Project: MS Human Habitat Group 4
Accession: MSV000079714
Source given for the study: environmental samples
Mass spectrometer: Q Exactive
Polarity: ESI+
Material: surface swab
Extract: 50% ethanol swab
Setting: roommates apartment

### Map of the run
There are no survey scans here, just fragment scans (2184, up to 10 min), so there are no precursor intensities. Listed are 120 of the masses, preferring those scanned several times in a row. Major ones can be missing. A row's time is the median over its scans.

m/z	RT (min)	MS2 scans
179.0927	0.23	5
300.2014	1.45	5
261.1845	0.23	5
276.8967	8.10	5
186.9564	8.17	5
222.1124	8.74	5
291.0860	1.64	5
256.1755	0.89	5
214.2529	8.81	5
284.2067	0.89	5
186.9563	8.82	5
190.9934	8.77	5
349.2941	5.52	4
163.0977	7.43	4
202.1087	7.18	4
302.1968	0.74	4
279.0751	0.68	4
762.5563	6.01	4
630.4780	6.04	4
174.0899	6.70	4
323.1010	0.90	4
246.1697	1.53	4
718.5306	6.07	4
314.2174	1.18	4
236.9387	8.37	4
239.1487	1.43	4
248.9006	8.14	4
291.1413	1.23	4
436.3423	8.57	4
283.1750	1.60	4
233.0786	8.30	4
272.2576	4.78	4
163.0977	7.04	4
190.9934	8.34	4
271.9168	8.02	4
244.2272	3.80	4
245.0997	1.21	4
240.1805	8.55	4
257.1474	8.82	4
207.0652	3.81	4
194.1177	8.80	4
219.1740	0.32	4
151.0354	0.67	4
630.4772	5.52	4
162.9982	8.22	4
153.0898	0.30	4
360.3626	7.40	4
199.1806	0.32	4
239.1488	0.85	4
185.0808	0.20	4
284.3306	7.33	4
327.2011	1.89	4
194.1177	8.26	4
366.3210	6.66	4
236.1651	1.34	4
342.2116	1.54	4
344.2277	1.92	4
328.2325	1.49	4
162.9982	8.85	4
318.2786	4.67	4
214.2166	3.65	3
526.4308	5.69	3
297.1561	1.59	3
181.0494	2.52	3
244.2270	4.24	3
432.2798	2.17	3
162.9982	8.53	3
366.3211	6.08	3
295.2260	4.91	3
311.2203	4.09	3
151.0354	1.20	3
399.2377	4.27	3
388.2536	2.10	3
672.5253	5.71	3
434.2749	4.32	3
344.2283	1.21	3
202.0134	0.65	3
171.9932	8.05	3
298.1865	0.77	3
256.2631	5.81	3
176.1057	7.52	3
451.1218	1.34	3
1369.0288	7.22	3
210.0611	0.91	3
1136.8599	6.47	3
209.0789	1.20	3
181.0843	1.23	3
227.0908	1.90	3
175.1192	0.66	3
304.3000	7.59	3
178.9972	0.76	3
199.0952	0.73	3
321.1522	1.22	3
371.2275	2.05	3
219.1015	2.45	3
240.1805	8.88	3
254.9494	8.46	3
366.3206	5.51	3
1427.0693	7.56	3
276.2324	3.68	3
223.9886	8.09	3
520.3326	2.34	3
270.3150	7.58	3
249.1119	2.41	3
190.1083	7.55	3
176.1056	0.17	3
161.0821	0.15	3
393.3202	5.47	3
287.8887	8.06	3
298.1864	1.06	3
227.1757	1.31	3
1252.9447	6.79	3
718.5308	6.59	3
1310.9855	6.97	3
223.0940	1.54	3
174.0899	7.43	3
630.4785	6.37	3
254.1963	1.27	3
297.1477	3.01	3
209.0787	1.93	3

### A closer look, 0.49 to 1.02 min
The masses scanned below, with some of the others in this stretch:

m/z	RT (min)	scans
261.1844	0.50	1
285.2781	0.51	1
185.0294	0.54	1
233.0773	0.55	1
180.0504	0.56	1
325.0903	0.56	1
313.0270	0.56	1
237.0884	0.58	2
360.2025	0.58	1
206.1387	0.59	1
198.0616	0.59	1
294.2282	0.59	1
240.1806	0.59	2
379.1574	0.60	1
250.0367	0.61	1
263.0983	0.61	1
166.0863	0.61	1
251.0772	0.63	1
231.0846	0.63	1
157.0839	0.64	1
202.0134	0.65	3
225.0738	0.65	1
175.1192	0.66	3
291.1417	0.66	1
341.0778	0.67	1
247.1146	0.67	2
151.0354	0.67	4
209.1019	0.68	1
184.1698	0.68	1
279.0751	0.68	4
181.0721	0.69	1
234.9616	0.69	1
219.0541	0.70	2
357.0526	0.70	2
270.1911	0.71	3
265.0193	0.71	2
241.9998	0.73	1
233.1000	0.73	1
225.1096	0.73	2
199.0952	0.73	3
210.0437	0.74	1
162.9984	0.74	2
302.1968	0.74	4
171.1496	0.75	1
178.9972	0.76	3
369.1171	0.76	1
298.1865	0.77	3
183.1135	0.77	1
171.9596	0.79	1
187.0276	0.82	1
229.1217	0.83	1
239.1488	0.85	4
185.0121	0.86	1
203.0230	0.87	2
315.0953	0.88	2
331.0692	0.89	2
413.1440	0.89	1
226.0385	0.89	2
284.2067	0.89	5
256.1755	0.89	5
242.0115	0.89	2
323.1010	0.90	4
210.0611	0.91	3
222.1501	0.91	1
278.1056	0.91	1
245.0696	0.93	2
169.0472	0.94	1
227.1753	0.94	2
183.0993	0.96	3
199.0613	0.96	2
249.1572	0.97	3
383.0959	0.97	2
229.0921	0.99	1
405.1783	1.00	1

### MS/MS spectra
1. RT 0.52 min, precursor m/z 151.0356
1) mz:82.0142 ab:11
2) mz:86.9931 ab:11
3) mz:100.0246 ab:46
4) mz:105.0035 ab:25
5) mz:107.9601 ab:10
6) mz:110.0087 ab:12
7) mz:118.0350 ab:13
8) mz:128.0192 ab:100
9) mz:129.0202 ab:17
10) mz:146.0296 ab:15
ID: Reads as magnesium adduct ion (MgC5H7N2O2+). (p = 0.79)

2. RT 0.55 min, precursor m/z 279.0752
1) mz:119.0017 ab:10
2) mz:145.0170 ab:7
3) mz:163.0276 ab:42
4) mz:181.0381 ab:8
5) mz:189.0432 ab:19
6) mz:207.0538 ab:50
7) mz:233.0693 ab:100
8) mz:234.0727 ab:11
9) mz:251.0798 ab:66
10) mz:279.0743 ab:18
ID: Likely metal adduct ion. (p = 0.60)

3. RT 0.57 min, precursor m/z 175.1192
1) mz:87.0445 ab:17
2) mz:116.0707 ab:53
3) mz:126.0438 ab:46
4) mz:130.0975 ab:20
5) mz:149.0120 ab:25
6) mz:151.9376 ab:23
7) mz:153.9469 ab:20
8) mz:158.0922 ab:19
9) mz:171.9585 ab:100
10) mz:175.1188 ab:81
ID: Ion formula C6H15N4O2+; adduct and structure open. Some main peaks are unassigned, so the spectrum may be mixed.

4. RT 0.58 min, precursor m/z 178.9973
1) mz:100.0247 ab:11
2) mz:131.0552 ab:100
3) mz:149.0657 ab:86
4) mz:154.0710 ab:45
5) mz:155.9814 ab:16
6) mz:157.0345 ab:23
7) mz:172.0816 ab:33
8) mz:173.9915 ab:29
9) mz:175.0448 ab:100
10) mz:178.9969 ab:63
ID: No confident formula. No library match.

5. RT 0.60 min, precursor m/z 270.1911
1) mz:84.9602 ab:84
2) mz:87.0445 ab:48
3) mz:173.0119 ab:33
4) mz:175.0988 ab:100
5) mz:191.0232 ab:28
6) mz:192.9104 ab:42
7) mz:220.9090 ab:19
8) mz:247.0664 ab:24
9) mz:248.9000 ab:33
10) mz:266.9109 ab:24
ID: Best ion formula, uncertain: C11H28NO6+. This scan alone may not settle the call. Some main peaks are unassigned, so the spectrum may be mixed.

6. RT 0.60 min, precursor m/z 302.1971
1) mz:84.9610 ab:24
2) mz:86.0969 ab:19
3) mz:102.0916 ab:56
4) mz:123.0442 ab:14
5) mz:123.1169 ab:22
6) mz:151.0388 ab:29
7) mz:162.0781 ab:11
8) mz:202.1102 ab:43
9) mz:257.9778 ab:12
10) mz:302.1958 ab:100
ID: Best ion formula, uncertain: C15H28NO5+. This scan alone may not settle the call.

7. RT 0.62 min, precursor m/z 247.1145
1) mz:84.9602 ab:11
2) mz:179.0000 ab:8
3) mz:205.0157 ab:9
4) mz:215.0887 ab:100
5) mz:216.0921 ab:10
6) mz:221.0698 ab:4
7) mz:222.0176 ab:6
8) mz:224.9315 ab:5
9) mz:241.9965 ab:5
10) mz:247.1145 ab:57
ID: Best ion formula, uncertain: C9H20NaO6+. This ion alone may not settle the call. (p = 0.71).
Peaks: 215.0887 C8H16NaO5+ loss of CH4O; 247.1145 precursor

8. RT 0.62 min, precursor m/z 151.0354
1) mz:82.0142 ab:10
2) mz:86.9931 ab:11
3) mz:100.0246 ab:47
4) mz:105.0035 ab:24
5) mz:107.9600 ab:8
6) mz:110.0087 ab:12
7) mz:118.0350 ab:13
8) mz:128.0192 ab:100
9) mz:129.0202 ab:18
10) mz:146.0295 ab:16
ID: Reads as magnesium adduct ion (MgC5H7N2O2+). (p = 0.79)

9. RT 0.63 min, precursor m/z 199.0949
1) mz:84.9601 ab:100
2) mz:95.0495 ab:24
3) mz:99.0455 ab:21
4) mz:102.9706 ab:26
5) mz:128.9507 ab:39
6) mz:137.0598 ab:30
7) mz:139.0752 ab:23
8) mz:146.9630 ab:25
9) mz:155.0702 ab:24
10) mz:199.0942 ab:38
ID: Best ion formula, uncertain: C8H16NaO4+. This ion alone may not settle the call. Some main peaks are unassigned, so the spectrum may be mixed.

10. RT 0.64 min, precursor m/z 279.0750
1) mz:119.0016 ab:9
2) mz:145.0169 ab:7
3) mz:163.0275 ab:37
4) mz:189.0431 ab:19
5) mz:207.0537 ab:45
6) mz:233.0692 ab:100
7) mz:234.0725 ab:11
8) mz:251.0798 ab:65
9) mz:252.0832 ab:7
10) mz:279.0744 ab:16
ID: Likely metal adduct ion. (p = 0.60)

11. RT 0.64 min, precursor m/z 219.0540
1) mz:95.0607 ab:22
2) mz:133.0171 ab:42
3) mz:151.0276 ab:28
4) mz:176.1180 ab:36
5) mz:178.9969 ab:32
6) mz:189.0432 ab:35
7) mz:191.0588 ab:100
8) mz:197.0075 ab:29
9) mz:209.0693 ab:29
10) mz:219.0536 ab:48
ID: Reads as calcium adduct ion (CaC7H15O5+). This scan alone may not settle the call. (p = 0.95)

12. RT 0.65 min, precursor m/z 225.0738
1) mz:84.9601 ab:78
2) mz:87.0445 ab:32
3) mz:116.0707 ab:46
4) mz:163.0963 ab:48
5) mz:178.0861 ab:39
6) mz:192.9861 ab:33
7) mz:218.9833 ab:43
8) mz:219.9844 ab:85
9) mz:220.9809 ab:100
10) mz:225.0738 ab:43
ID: Best ion formula, uncertain: C9H14NaO5+. This ion alone may not settle the call. Some main peaks are unassigned, so the spectrum may be mixed.

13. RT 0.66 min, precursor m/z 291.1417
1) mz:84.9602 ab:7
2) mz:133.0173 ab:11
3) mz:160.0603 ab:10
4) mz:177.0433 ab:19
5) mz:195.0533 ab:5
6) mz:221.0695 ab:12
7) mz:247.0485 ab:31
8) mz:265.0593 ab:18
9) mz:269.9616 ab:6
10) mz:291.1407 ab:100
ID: Ion formula C11H24NaO7+; adduct and structure open. This ion alone may not settle the call.

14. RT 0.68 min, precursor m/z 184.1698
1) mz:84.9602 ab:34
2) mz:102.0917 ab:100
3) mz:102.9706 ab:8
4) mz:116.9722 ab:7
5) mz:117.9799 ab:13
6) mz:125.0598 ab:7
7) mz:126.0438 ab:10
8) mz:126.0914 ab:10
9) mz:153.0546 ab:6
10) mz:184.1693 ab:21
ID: Ion C11H22NO+, likely [M+H]+ of C11H21NO; structure open. (p = 0.71).
Peaks: 102.0917 C5H12NO+ loss of C6H10; 126.0914 C7H12NO+ loss of C4H10; 184.1693 precursor

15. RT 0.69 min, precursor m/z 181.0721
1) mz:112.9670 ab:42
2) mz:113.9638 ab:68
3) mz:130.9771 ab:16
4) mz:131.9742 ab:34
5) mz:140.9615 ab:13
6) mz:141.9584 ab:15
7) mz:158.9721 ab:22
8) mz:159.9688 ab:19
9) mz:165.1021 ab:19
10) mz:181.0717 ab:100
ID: Ion C7H9N4O2+, likely [M+H]+ of C7H8N4O2; structure open. Some main peaks are unassigned, so the spectrum may be mixed.

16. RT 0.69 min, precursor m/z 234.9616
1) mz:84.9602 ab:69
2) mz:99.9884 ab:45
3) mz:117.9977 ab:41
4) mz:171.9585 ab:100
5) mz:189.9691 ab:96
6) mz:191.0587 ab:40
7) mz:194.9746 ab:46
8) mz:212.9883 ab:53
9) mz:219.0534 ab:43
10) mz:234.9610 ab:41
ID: No confident formula. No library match.

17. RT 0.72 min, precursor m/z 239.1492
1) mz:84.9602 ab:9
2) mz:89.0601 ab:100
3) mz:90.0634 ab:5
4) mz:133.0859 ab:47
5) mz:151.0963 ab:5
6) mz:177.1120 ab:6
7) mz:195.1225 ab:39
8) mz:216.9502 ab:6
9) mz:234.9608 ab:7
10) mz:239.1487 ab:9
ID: Ion formula C10H23O6+; adduct and structure open. (p = 1.00). Class: Organooxygen compounds. May be an in-source fragment.
Peaks: 89.0601 C4H9O2+; 151.0963 C6H15O4+ loss of C4H8O2; 177.1120 C8H17O4+ loss of C2H6O2; 195.1225 C8H19O5+ loss of C2H4O; 239.1487 precursor

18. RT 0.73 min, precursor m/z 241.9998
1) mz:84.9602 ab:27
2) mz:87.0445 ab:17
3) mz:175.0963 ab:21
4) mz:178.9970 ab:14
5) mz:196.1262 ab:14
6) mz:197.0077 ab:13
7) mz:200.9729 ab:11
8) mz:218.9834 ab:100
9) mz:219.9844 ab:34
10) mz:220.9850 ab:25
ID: No confident formula. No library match.

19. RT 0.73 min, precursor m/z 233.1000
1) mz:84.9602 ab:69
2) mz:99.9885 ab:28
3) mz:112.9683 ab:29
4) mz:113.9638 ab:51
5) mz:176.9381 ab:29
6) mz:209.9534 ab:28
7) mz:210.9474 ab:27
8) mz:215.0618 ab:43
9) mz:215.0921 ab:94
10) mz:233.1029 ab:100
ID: No confident formula. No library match.

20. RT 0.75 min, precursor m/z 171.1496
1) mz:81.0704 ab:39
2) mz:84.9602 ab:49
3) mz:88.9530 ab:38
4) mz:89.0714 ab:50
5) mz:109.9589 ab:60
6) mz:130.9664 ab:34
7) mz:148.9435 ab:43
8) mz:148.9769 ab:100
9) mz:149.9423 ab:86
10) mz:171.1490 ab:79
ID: Best ion formula, uncertain: C9H19N2O+. This scan alone may not settle the call. Some main peaks are unassigned, so the spectrum may be mixed.

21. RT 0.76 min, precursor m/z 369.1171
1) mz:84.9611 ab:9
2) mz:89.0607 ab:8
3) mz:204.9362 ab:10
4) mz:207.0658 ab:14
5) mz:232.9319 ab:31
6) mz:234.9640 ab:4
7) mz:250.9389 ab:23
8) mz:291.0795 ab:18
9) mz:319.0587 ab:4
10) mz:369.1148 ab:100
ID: Ion formula C15H22NaO9+; adduct and structure open. This scan alone may not settle the call.

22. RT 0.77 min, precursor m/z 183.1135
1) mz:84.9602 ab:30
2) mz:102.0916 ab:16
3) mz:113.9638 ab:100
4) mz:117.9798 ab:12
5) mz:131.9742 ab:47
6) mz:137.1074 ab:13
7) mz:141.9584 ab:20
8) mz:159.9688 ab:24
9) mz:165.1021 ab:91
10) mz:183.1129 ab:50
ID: Best ion formula, uncertain: C9H15N2O2+. This spectrum alone may not be enough to confirm it. Some main peaks are unassigned, so the spectrum may be mixed.

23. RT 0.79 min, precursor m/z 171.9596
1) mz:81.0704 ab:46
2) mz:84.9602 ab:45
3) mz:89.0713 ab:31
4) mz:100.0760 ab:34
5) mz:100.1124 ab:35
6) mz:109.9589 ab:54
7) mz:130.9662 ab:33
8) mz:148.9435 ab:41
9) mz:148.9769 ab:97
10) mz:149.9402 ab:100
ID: No confident formula. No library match.

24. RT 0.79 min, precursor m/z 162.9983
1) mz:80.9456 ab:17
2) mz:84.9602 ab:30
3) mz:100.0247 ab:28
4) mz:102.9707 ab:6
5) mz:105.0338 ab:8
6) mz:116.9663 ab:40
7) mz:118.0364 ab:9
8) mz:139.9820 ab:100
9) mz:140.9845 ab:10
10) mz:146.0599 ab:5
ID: Likely inorganic or metal-containing ion. (p = 0.80)

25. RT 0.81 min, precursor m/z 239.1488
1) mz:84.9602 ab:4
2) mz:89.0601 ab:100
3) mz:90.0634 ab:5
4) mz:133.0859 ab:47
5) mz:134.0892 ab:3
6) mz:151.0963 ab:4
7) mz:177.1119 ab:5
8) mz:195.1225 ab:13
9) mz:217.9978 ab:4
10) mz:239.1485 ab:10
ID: Ion formula C10H23O6+; adduct and structure open. May be an in-source fragment. (p = 1.00).
Peaks: 89.0601 C4H9O2+; 177.1119 C8H17O4+ loss of C2H6O2; 195.1225 C8H19O5+ loss of C2H4O; 239.1485 precursor

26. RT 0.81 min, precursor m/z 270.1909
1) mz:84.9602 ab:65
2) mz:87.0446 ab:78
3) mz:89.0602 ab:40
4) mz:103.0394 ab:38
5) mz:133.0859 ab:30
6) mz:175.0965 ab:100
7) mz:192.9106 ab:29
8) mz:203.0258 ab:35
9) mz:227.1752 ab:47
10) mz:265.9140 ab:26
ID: Best ion formula, uncertain: C11H28NO6+. This scan alone may not settle the call. Some main peaks are unassigned, so the spectrum may be mixed.

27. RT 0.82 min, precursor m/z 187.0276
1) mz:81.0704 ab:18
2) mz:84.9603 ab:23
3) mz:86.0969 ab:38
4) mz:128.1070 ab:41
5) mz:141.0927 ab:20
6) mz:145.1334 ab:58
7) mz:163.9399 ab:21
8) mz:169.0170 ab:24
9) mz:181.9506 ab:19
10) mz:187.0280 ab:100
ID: Precursor loses H2O to 169.0170. No confident formula. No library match.

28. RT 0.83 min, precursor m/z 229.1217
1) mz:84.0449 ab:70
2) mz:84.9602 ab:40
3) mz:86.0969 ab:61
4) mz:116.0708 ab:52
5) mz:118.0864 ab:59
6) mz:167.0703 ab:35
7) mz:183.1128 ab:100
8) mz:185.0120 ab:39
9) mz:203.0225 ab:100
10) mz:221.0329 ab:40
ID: Low-mass fragments fit 86.0969 C5H12N+. Commonly read as 86.0969 (leucine or isoleucine immonium), though other structures fit. No confident formula. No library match.

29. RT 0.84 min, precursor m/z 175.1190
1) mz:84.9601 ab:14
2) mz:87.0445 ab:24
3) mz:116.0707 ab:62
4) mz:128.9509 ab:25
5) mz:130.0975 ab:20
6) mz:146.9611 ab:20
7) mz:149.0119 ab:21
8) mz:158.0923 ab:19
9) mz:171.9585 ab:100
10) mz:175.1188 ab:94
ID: Ion formula C6H15N4O2+; adduct and structure open.

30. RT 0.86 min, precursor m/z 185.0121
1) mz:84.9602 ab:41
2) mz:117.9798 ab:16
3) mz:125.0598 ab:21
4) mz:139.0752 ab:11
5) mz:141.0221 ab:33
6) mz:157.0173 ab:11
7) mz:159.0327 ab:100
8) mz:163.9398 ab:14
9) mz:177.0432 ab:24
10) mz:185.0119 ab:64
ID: Precursor loses CO to 157.0173, CO2 to 141.0221. No confident formula. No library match.

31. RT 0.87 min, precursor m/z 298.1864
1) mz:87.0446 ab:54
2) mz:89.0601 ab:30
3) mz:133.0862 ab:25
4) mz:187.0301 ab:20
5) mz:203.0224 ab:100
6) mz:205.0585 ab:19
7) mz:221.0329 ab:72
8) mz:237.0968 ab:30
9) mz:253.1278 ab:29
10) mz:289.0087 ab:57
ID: Ion formula C12H28NO7+; adduct and structure open. This scan alone may not settle the call. Some main peaks are unassigned, so the spectrum may be mixed.

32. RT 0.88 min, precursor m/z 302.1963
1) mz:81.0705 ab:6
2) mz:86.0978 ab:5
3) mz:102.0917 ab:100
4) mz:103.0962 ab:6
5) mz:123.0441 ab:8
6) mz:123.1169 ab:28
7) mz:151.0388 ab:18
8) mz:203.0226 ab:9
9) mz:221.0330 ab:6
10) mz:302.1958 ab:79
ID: Likely CC1(C)CC(OC(=O)CCC(=O)O)CC(C)(C)N1CCO (C15H27NO5, [M+H]+). (p = 0.70).
Peaks: 81.0705 C6H9+; 102.0917 C5H12NO+; 123.0441 C7H7O2+; 123.1169 C9H15+; 151.0388 C8H7O3+; 302.1958 precursor
Candidates for C15H27NO5 [M+H]+, with the chance of each: 0.70 CC1(C)CC(OC(=O)CCC(=O)O)CC(C)(C)N1CCO; 0.30 other

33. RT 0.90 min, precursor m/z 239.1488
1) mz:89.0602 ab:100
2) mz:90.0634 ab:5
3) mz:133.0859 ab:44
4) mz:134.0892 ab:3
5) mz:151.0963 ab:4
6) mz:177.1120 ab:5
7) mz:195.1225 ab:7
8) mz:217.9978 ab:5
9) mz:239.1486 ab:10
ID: Ion formula C10H23O6+; adduct and structure open. (p = 1.00). Class: Organooxygen compounds. May be an in-source fragment.
Peaks: 89.0602 C4H9O2+; 177.1120 C8H17O4+ loss of C2H6O2; 195.1225 C8H19O5+ loss of C2H4O; 239.1486 precursor

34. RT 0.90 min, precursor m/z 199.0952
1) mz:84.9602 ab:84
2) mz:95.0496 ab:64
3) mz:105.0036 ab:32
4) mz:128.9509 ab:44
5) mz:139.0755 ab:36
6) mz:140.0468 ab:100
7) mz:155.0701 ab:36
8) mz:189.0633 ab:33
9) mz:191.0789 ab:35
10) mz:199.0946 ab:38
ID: Best ion formula, uncertain: C10H15O4+. This scan alone may not settle the call.

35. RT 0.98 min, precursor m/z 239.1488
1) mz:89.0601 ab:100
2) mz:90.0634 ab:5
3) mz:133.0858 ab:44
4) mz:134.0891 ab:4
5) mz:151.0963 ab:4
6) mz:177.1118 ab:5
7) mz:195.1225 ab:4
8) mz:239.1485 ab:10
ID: Ion formula C10H23O6+; adduct and structure open. May be an in-source fragment. (p = 1.00).
Peaks: 89.0601 C4H9O2+; 177.1118 C8H17O4+ loss of C2H6O2; 239.1485 precursor

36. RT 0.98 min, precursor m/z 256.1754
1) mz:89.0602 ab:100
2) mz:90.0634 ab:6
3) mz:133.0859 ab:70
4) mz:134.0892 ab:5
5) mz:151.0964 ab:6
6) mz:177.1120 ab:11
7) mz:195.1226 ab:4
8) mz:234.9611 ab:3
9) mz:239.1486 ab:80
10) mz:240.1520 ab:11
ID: [M+NH4]+ of C10H22O6: pentaethylene glycol, OCCOCCOCCOCCOCCO. (p = 0.91). Class: Organooxygen compounds.
Peaks: 89.0602 C4H9O2+ (piece *CCOCCO); 151.0964 C6H15O4+ (piece *OCCOCCOCCO); 177.1120 C8H17O4+ (piece *CCOCCOCCOCCO); 195.1226 C8H19O5+ (piece *OCCOCCOCCOCCO); 239.1486 C10H23O6+ loss of NH3
Candidates for C10H22O6 [M+NH4]+, with the chance of each: 0.91 pentaethylene glycol, OCCOCCOCCOCCOCCO; 0.09 other

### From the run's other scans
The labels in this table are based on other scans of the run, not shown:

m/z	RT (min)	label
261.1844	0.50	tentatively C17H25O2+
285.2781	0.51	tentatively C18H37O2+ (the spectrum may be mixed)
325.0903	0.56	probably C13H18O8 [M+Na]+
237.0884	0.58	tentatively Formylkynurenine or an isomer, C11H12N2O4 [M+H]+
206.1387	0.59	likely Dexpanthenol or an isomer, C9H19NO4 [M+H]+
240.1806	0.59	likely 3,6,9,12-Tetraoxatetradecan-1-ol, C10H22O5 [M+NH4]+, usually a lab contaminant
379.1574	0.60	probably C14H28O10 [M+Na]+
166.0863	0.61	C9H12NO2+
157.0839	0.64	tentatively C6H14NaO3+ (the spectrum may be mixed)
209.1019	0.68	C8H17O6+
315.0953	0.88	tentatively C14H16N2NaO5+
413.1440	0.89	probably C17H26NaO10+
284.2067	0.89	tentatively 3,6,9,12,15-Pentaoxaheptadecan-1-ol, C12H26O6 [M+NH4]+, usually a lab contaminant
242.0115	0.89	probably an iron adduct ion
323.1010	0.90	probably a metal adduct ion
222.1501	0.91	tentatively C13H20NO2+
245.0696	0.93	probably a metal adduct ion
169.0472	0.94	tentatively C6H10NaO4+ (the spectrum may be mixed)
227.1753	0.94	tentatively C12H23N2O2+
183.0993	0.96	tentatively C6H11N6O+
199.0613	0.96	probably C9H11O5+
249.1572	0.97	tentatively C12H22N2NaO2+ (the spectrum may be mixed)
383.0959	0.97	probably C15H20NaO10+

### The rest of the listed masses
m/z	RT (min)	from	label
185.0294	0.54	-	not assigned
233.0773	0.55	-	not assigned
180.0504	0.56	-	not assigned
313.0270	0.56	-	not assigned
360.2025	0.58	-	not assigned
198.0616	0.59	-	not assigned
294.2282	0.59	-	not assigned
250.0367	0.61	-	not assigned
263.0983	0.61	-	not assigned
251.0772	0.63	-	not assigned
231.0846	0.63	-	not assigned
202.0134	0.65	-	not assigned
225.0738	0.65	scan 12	tentatively C9H14NaO5+ (the spectrum may be mixed)
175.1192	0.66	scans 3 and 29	probably C6H15N4O2+ (the spectrum may be mixed)
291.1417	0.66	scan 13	probably C11H24NaO7+
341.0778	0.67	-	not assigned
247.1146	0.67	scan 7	tentatively C9H20NaO6+
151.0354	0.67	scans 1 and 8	probably a magnesium adduct ion
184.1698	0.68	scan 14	probably C11H21NO [M+H]+
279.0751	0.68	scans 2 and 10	probably a metal adduct ion
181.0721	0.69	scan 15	probably C7H8N4O2 [M+H]+ (the spectrum may be mixed)
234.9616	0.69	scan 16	not assigned
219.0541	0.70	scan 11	probably a calcium adduct ion
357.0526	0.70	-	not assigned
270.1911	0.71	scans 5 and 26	tentatively C11H28NO6+ (the spectrum may be mixed)
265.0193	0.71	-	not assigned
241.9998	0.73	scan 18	not assigned
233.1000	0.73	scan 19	not assigned
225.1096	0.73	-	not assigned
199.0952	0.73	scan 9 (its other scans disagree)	tentatively C8H16NaO4+ (the spectrum may be mixed)
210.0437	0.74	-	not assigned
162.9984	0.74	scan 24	probably an inorganic or metal-containing ion
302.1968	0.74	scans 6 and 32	likely CC1(C)CC(OC(=O)CCC(=O)O)CC(C)(C)N1CCO, C15H27NO5 [M+H]+, usually a lab contaminant
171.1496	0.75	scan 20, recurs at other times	tentatively C9H19N2O+ (the spectrum may be mixed) (perhaps background, or a peak's tail)
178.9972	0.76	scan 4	not assigned
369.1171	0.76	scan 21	probably C15H22NaO9+
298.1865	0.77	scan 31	probably C12H28NO7+ (the spectrum may be mixed)
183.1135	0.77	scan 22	tentatively C9H15N2O2+ (the spectrum may be mixed)
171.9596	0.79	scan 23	not assigned
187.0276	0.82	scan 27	not assigned
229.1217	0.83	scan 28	not assigned
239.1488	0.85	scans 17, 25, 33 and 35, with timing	probably [M+H]+ of the molecule that gives 256.1755 (pentaethylene glycol), usually a lab contaminant
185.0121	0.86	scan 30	not assigned
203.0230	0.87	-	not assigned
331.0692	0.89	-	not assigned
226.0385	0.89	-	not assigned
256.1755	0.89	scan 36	pentaethylene glycol, C10H22O6 [M+NH4]+, usually a lab contaminant
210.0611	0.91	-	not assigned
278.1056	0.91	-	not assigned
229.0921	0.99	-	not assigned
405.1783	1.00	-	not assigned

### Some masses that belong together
- At 0.89 min, 2 masses probably come from one molecule, pentaethylene glycol (C10H22O6), usually a lab contaminant: 256.1755 [M+NH4]+ and 239.1488 [M+H]+.